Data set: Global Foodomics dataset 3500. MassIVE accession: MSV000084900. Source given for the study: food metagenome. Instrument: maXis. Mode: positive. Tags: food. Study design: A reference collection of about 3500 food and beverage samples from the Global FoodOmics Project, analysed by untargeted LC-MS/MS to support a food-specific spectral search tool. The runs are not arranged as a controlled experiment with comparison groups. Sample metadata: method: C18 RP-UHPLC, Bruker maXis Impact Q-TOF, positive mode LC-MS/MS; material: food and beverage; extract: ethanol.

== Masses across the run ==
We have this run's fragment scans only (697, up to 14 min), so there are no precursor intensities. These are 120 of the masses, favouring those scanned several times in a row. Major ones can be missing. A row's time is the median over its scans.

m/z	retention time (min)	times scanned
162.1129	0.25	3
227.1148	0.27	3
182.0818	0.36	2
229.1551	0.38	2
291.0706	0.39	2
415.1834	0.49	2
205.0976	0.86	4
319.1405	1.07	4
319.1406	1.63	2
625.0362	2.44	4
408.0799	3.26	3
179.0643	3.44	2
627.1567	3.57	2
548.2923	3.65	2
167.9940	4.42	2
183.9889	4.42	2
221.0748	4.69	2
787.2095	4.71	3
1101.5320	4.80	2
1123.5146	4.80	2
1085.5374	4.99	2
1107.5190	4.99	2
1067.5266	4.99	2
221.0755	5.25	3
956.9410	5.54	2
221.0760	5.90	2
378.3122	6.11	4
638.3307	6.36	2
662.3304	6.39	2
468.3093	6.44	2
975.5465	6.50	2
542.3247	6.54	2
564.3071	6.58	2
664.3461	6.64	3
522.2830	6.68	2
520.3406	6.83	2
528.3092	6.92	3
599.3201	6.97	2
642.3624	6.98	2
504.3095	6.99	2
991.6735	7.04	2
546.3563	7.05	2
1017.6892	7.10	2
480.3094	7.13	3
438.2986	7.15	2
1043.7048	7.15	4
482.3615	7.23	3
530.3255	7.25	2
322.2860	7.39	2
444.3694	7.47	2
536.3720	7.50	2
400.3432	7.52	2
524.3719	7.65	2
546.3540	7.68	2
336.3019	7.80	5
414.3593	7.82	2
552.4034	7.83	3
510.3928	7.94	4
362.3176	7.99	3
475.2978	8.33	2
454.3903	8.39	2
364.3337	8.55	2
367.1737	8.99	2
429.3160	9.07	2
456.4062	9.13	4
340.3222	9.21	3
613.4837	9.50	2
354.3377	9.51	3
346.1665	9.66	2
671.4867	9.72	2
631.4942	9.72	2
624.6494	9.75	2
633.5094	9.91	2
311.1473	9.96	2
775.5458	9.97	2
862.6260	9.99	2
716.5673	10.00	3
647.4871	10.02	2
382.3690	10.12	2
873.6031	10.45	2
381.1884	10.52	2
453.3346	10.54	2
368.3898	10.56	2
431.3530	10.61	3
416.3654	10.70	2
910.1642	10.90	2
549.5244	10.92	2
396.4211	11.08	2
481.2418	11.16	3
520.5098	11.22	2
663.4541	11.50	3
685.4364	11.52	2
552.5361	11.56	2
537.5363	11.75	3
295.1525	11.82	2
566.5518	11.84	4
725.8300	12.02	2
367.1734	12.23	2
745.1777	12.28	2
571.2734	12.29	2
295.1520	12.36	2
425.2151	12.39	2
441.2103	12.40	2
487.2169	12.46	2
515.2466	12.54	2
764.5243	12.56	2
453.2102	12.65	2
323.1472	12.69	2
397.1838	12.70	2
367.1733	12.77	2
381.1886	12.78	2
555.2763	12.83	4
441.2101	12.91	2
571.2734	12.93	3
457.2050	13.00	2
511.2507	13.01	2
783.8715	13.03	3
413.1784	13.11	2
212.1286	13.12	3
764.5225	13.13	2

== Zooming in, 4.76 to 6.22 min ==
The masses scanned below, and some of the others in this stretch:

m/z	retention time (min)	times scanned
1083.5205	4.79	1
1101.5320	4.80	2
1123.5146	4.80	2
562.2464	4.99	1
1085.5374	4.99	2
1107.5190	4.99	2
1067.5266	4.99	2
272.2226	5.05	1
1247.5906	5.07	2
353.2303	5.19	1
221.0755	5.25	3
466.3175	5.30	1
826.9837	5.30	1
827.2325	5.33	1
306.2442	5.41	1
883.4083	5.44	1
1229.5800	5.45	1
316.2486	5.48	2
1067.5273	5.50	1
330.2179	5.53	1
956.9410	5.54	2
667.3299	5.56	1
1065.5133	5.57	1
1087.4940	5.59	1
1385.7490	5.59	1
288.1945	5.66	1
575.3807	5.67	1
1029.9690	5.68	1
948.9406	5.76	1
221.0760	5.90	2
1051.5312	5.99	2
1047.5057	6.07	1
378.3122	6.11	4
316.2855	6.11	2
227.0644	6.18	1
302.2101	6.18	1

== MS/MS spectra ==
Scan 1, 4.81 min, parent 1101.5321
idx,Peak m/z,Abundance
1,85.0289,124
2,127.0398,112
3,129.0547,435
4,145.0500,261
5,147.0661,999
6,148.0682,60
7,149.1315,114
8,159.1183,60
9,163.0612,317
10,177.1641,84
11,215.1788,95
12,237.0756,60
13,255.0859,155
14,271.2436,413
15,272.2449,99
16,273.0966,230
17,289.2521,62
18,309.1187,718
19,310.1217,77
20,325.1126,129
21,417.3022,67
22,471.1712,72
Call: Ion C50H85O26+, likely [M+H]+ of C50H84O26; structure open. Class: Prenol lipids.
Ranked candidates for C50H84O26 [M+H]+: 20% C=CC(C)(CCC=C(C)CCC=C(C)CCC=C(C)COC1OC(COC2OC(C)C(O)C(O)C2O)C(O)C(O)C1OC1OC(CO)C(O)C(O)C1O)OC1OC(CO)C(O)C(O)C1OC1OC(CO)C(O)C(O)C1O | 17% Capsianoside III, C=CC(C)(CCC=C(C)CCC=C(C)CCC=C(C)COC1OC(CO)C(O)C(O)C1OC1OC(COC2OC(C)C(O)C(O)C2O)C(O)C(O)C1O)OC1OC(CO)C(O)C(O)C1OC1OC(CO)C(O)C(O)C1O | 5% C=CC(C)(CCC=C(C)CCC=C(C)CCC=C(C)COC1OC(COC2OC(C)C(O)C(O)C2O)C(O)C(O)C1OC1OC(CO)C(O)C(O)C1O)OC1OC(CO)C(OC2OC(CO)C(O)C(O)C2O)C(O)C1O | 4% C=CC(C)(CCC=C(C)CCC=C(C)C(O)CC=C(C)COC1OC(COC2OC(C)C(O)C(O)C2O)C(OC2OC(C)C(O)C(O)C2O)C(O)C1O)OC1OC(CO)C(O)C(O)C1OC1OC(CO)C(O)C(O)C1O | 54% other
Peaks: 417.3022 C26H41O4+ | 309.1187 C12H21O9+ | 271.2436 C20H31+ | 177.1641 C13H21+ | 163.0612 C6H11O5+ | 159.1183 C12H15+ | 147.0661 C6H11O4+ | 145.0500 C6H9O4+ | 129.0547 C6H9O3+ | 127.0398 C6H7O3+ | 85.0289 C4H5O2+

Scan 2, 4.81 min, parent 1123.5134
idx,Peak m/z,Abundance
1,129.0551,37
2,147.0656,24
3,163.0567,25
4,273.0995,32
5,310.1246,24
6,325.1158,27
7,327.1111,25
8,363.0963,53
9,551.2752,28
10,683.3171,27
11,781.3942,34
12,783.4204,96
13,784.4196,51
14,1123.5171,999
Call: Comes out with scan 1, and the two masses fit one molecule, C50H84O26, as [M+H]+ there and [M+Na]+ here. The ion is then C50H84NaO26+.

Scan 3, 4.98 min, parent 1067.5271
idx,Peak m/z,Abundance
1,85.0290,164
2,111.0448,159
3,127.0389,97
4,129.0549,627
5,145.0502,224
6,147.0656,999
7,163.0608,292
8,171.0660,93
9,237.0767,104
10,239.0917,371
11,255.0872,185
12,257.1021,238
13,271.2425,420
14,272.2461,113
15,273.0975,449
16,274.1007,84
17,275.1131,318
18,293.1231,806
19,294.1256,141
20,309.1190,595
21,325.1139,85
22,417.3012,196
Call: [M+H-H2O]+ of C50H84O25; probably Capsianoside ii, C=CC(C)(CCC=C(C)CCC=C(C)CCC=C(C)COC1OC(C)C(O)C(OC2OC(COC3OC(C)C(O)C(O)C3O)C(O)C(O)C2O)C1O)OC1OC(CO)C(O)C(O)C1OC1OC(CO)C(O)C(O)C1O or a near isomer. Class: Prenol lipids.
Peaks: 417.3012 C26H41O4+ | 325.1139 C12H21O10+ | 309.1190 C12H21O9+ | 275.1131 C12H19O7+ | 273.0975 C12H17O7+ | 271.2425 C20H31+ | 255.0872 C12H15O6+ | 239.0917 C12H15O5+ | 237.0767 C12H13O5+ | 171.0660 C8H11O4+ | 163.0608 C6H11O5+ | 147.0656 C6H11O4+ | 145.0502 C6H9O4+ | 129.0549 C6H9O3+ | 127.0389 C6H7O3+ | 111.0448 C6H7O2+ | 85.0290 C4H5O2+

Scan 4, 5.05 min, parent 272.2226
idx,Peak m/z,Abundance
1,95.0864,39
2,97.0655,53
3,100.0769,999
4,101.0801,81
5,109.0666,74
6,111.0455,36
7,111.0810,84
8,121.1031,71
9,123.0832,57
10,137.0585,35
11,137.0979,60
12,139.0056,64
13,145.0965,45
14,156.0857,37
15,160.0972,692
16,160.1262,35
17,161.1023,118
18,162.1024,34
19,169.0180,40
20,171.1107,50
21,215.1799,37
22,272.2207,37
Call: By mass alone: 111.0810 C7H11O+, 97.0655 C6H9O+. No confident formula. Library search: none.

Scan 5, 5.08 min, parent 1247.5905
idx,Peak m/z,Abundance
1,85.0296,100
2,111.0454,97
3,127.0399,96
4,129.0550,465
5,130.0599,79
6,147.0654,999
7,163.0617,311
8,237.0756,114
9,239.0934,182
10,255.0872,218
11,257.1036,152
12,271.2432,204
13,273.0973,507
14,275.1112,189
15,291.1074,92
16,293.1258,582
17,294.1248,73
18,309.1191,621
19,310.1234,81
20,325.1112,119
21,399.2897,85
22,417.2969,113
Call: Tentatively C=CC(C)(CCC=C(C)CCC=C(C)CCC=C(C)COC1OC(COC2OC(C)C(O)C(O)C2O)C(OC2OC(C)C(OC3OC(CO)C(O)C(O)C3O)C(O)C2O)C(O)C1O)OC1OC(CO)C(O)C(O)C1OC1OC(CO)C(O)C(O)C1O or a related isomer (C56H94O30, [M+H]+). Class: Prenol lipids.
Peaks: 309.1191 C12H21O9+ | 273.0973 C12H17O7+ | 271.2432 C20H31+ | 257.1036 C12H17O6+ | 255.0872 C12H15O6+ | 239.0934 C12H15O5+ | 163.0617 C6H11O5+ | 147.0654 C6H11O4+ | 129.0550 C6H9O3+ | 127.0399 C6H7O3+ | 111.0454 C6H7O2+ | 85.0296 C4H5O2+

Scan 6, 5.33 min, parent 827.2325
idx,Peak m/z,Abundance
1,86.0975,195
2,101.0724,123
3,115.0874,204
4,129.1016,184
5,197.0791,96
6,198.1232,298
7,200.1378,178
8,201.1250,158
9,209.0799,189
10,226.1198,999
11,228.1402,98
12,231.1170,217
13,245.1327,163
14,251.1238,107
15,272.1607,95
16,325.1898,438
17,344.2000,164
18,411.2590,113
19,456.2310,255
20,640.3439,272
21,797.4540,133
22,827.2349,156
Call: By mass alone: 115.0874 C5H11N2O+. No confident formula. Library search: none.

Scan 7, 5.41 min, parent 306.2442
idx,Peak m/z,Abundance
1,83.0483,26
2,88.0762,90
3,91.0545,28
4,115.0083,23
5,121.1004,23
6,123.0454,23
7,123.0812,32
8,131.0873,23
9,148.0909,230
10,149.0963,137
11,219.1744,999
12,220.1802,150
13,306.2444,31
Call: Ion formula C19H32NO2+; adduct and structure open.

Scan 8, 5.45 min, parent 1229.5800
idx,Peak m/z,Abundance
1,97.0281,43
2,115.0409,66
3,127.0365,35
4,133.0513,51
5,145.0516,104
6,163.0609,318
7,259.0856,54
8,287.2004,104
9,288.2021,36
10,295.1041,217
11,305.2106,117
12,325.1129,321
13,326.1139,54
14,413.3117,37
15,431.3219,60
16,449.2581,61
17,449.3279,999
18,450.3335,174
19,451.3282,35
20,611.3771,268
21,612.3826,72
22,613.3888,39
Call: By mass alone: 163.0609 C6H11O5+, 145.0516 C7H5N4+, 133.0513 C6H5N4+. Often a marker: 163.0609 (hexose oxonium); isomers are possible. No confident formula. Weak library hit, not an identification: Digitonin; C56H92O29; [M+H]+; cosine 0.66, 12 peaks.

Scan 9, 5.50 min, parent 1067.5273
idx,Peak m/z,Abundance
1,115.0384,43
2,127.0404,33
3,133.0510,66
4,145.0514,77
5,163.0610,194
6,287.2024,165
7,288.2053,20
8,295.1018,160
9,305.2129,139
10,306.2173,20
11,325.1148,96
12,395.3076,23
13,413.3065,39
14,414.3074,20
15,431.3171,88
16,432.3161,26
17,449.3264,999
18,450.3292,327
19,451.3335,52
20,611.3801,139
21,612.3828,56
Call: Ion formula C50H83O24+; adduct and structure open.

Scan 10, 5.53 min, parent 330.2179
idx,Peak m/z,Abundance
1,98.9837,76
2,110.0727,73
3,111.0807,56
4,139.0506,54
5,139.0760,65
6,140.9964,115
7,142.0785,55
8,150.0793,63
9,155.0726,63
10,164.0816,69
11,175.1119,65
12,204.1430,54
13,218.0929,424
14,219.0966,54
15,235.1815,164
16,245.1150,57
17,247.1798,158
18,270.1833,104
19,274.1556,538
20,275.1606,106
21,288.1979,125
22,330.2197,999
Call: Neutral losses: C4H8 to 274.1556. By mass alone: 139.0506 C6H7N2O2+, 111.0807 C7H11O+. Candidate ion formulas, none certain: C19H28N3O2+ 0.23. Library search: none.

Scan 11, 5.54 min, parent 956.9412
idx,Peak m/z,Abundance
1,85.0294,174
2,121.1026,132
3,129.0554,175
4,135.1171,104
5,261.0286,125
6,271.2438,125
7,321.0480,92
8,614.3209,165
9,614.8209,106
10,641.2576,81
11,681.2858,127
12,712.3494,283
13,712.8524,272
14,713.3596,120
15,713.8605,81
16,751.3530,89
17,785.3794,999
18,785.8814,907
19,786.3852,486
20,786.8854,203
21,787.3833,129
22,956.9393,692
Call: By mass alone: 135.1171 C10H15+, 129.0554 C6H9O3+, 85.0294 C4H5O2+. No confident formula. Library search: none.

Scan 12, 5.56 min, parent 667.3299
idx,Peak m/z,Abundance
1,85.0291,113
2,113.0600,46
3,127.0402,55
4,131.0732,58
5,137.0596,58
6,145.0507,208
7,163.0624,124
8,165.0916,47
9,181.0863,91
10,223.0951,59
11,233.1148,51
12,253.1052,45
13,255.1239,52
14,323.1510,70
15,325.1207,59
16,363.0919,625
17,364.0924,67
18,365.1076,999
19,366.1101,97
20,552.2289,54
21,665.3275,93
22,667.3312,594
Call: Ion C32H52NaO13+, likely [M+Na]+ of C32H52O13; structure open. A better scan would help confirm this.
Peaks: 365.1076 C12H22NaO11+ | 363.0919 C12H20NaO11+ | 323.1510 C17H23O6+ | 255.1239 C13H19O5+ | 253.1052 C11H18NaO5+ | 223.0951 C10H16NaO4+ | 181.0863 C10H13O3+ | 165.0916 C10H13O2+ | 145.0507 C6H9O4+ | 137.0596 C8H9O2+ | 127.0402 C6H7O3+ | 113.0600 C6H9O2+ | 85.0291 C4H5O2+

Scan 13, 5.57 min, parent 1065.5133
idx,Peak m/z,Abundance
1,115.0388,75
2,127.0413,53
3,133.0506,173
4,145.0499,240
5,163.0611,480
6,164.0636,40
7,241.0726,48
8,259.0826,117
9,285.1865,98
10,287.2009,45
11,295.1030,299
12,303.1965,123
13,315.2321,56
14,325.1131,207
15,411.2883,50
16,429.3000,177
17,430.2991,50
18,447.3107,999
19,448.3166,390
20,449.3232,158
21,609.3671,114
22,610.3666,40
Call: Ion formula C50H81O24+; adduct and structure open.

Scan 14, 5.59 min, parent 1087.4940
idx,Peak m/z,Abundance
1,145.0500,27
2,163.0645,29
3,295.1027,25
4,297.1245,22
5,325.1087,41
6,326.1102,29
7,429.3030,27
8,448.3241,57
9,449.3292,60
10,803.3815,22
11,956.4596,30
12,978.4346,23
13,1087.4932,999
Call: Tentative composition C50H80NaO24+. Class: Steroids and steroid derivatives.
Peaks: 1087.4932 precursor | 803.3815 C31H63O23+ | 449.3292 C27H45O5+ | 429.3030 C27H41O4+ | 326.1102 C26H14+• | 325.1087 C19H17O5+ | 145.0500 C6H9O4+

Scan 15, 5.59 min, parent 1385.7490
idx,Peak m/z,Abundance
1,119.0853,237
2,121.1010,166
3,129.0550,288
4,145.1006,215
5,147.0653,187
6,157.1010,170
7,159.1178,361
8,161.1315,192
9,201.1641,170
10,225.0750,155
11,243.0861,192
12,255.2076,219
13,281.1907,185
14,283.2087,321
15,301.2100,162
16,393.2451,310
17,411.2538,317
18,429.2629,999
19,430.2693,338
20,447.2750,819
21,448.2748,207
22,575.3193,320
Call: Tentative composition C70H113O27+.

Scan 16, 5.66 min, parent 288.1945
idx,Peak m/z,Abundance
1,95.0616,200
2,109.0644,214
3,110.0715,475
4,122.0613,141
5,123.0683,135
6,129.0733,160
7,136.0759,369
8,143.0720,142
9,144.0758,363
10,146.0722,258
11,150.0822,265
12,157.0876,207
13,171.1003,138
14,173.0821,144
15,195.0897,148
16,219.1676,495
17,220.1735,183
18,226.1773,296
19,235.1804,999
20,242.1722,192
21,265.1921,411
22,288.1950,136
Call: By mass alone: 110.0715 C5H8N3+. Often a marker: 110.0715 (histidine immonium); isomers are possible. No confident formula. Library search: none.

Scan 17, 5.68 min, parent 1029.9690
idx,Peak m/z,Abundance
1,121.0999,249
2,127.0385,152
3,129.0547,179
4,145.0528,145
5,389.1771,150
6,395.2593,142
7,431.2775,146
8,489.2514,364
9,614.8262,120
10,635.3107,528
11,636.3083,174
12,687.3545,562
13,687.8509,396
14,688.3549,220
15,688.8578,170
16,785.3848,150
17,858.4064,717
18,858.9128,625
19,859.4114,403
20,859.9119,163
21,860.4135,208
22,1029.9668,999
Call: No confident formula. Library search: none.

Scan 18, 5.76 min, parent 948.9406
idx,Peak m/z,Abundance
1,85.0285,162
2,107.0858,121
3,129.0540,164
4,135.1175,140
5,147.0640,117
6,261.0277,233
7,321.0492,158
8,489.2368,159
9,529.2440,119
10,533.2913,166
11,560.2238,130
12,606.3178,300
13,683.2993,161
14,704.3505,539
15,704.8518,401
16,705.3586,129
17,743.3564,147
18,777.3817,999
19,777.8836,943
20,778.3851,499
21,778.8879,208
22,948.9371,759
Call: By mass alone: 135.1175 C10H15+, 107.0858 C8H11+, 85.0285 C4H5O2+. No confident formula. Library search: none.

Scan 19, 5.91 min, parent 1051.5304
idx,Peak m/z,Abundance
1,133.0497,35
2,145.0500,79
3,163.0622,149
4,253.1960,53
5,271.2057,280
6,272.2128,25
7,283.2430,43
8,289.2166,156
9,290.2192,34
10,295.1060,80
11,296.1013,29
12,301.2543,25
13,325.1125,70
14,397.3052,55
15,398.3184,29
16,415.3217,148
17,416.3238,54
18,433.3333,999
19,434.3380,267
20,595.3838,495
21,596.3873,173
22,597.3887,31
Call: Tentatively Gitonin, CC1CCC2(OC1)OC1CC3C4CCC5CC(OC6OC(CO)C(OC7OC(CO)C(O)C(OC8OCC(O)C(O)C8O)C7OC7OC(CO)C(O)C(O)C7O)C(O)C6O)C(O)CC5(C)C4CCC3(C)C1C2C or a related isomer (C50H82O23, [M+H]+).

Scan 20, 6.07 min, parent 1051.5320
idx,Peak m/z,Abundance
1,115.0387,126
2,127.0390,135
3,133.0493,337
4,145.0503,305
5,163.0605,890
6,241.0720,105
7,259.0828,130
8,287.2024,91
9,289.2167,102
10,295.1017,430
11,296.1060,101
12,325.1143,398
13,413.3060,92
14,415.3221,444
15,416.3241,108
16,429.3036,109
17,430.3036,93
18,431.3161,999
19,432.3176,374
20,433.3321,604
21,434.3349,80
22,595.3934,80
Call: Tentatively Gitonin, CC1CCC2(OC1)OC1CC3C4CCC5CC(OC6OC(CO)C(OC7OC(CO)C(O)C(OC8OCC(O)C(O)C8O)C7OC7OC(CO)C(O)C(O)C7O)C(O)C6O)C(O)CC5(C)C4CCC3(C)C1C2C or a related isomer (C50H82O23, [M+H]+). Class: Steroids and steroid derivatives.
Ranked candidates for C50H82O23 [M+H]+: 14% Gitonin, CC1CCC2(OC1)OC1CC3C4CCC5CC(OC6OC(CO)C(OC7OC(CO)C(O)C(OC8OCC(O)C(O)C8O)C7OC7OC(CO)C(O)C(O)C7O)C(O)C6O)C(O)CC5(C)C4CCC3(C)C1C2C | 86% other
Peaks: 433.3321 C27H45O4+ | 431.3161 C27H43O4+ | 429.3036 C27H41O4+ | 415.3221 C27H43O3+ | 413.3060 C27H41O3+ | 325.1143 C12H21O10+ | 289.2167 C19H29O2+ | 287.2024 C19H27O2+ | 259.0828 C11H15O7+ | 241.0720 C11H13O6+ | 163.0605 C6H11O5+ | 145.0503 C6H9O4+ | 133.0493 C5H9O4+ | 127.0390 C6H7O3+ | 115.0387 C5H7O3+

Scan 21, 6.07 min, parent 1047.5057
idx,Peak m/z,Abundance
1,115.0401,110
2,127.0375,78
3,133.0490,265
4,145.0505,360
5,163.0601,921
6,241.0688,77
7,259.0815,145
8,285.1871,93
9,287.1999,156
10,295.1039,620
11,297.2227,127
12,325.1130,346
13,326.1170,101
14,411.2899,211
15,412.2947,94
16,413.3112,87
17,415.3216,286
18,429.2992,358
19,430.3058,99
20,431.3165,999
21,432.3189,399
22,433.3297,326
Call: By mass alone: 145.0505 C6H9O4+, 115.0401 C5H7O3+. No confident formula. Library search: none.

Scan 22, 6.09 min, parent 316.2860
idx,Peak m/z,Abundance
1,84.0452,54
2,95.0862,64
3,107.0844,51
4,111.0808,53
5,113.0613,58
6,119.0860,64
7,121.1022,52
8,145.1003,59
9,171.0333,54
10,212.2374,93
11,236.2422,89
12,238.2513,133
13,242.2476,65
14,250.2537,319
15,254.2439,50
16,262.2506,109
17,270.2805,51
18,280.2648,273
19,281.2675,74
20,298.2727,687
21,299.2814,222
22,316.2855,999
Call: Ion formula C18H38NO3+; adduct and structure open. A better scan would help confirm this.

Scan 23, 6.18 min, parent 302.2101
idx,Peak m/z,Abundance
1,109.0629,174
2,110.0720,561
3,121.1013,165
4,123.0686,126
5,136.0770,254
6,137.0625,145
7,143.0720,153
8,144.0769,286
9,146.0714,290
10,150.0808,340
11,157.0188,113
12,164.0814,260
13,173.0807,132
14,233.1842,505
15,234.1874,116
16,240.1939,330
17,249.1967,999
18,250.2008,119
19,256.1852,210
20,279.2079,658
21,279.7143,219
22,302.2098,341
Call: By mass alone: 121.1013 C9H13+, 110.0720 C5H8N3+. Often a marker: 110.0720 (histidine immonium); isomers are possible. No confident formula. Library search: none.

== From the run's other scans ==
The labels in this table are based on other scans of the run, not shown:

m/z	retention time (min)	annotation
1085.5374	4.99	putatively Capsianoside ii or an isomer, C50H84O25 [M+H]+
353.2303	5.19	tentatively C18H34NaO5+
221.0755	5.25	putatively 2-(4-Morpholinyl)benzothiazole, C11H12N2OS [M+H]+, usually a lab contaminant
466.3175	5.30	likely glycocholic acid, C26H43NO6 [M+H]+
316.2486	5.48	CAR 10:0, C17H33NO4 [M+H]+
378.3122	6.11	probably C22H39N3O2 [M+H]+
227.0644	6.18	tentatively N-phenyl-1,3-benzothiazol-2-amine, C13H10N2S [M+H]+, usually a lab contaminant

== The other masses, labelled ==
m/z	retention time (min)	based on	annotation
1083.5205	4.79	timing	probably [M+H-H2O]+ of the molecule that gives 1101.5320 (C50H84O26)
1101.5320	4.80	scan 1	probably C50H84O26 [M+H]+
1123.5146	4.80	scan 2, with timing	probably [M+Na]+ of the molecule that gives 1101.5320 (C50H84O26)
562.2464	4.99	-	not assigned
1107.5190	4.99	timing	probably [M+Na]+ of the molecule that gives 1085.5374 (putatively Capsianoside ii or an isomer)
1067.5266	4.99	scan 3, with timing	probably [M+H-H2O]+ of the molecule that gives 1085.5374 (putatively Capsianoside ii or an isomer)
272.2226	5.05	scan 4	not assigned
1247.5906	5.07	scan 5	tentatively C=CC(C)(CCC=C(C)CCC=C(C)CCC=C(C)COC1OC(COC2OC(C)C(O)C(O)C2O)C(OC2OC(C)C(OC3OC(CO)C(O)C(O)C3O)C(O)C2O)C(O)C1O)OC1OC(CO)C(O)C(O)C1OC1OC(CO)C(O)C(O)C1O or an isomer, C56H94O30 [M+H]+
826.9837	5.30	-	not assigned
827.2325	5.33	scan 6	not assigned
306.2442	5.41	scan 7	probably C19H32NO2+
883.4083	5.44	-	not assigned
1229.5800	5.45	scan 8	not assigned
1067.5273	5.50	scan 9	probably C50H83O24+
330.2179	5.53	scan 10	not assigned
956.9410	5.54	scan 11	not assigned
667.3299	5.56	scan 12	probably C32H52O13 [M+Na]+
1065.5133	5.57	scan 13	probably C50H81O24+
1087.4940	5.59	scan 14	tentatively C50H80NaO24+
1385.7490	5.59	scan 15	tentatively C70H113O27+
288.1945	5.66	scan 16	not assigned
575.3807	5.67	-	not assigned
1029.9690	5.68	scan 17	not assigned
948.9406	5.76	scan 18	not assigned
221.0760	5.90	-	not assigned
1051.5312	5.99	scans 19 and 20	tentatively Gitonin or an isomer, C50H82O23 [M+H]+
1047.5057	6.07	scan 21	not assigned
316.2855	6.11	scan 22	probably C18H38NO3+
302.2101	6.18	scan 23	not assigned

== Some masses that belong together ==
- At 4.80 min, 3 masses probably come from one molecule, C50H84O26: 1101.5320 [M+H]+, 1123.5146 [M+Na]+ and 1083.5205 [M+H-H2O]+.
- At 4.99 min, 3 masses probably come from one molecule, putatively Capsianoside ii or an isomer (C50H84O25): 1085.5374 [M+H]+, 1107.5190 [M+Na]+ and 1067.5266 [M+H-H2O]+.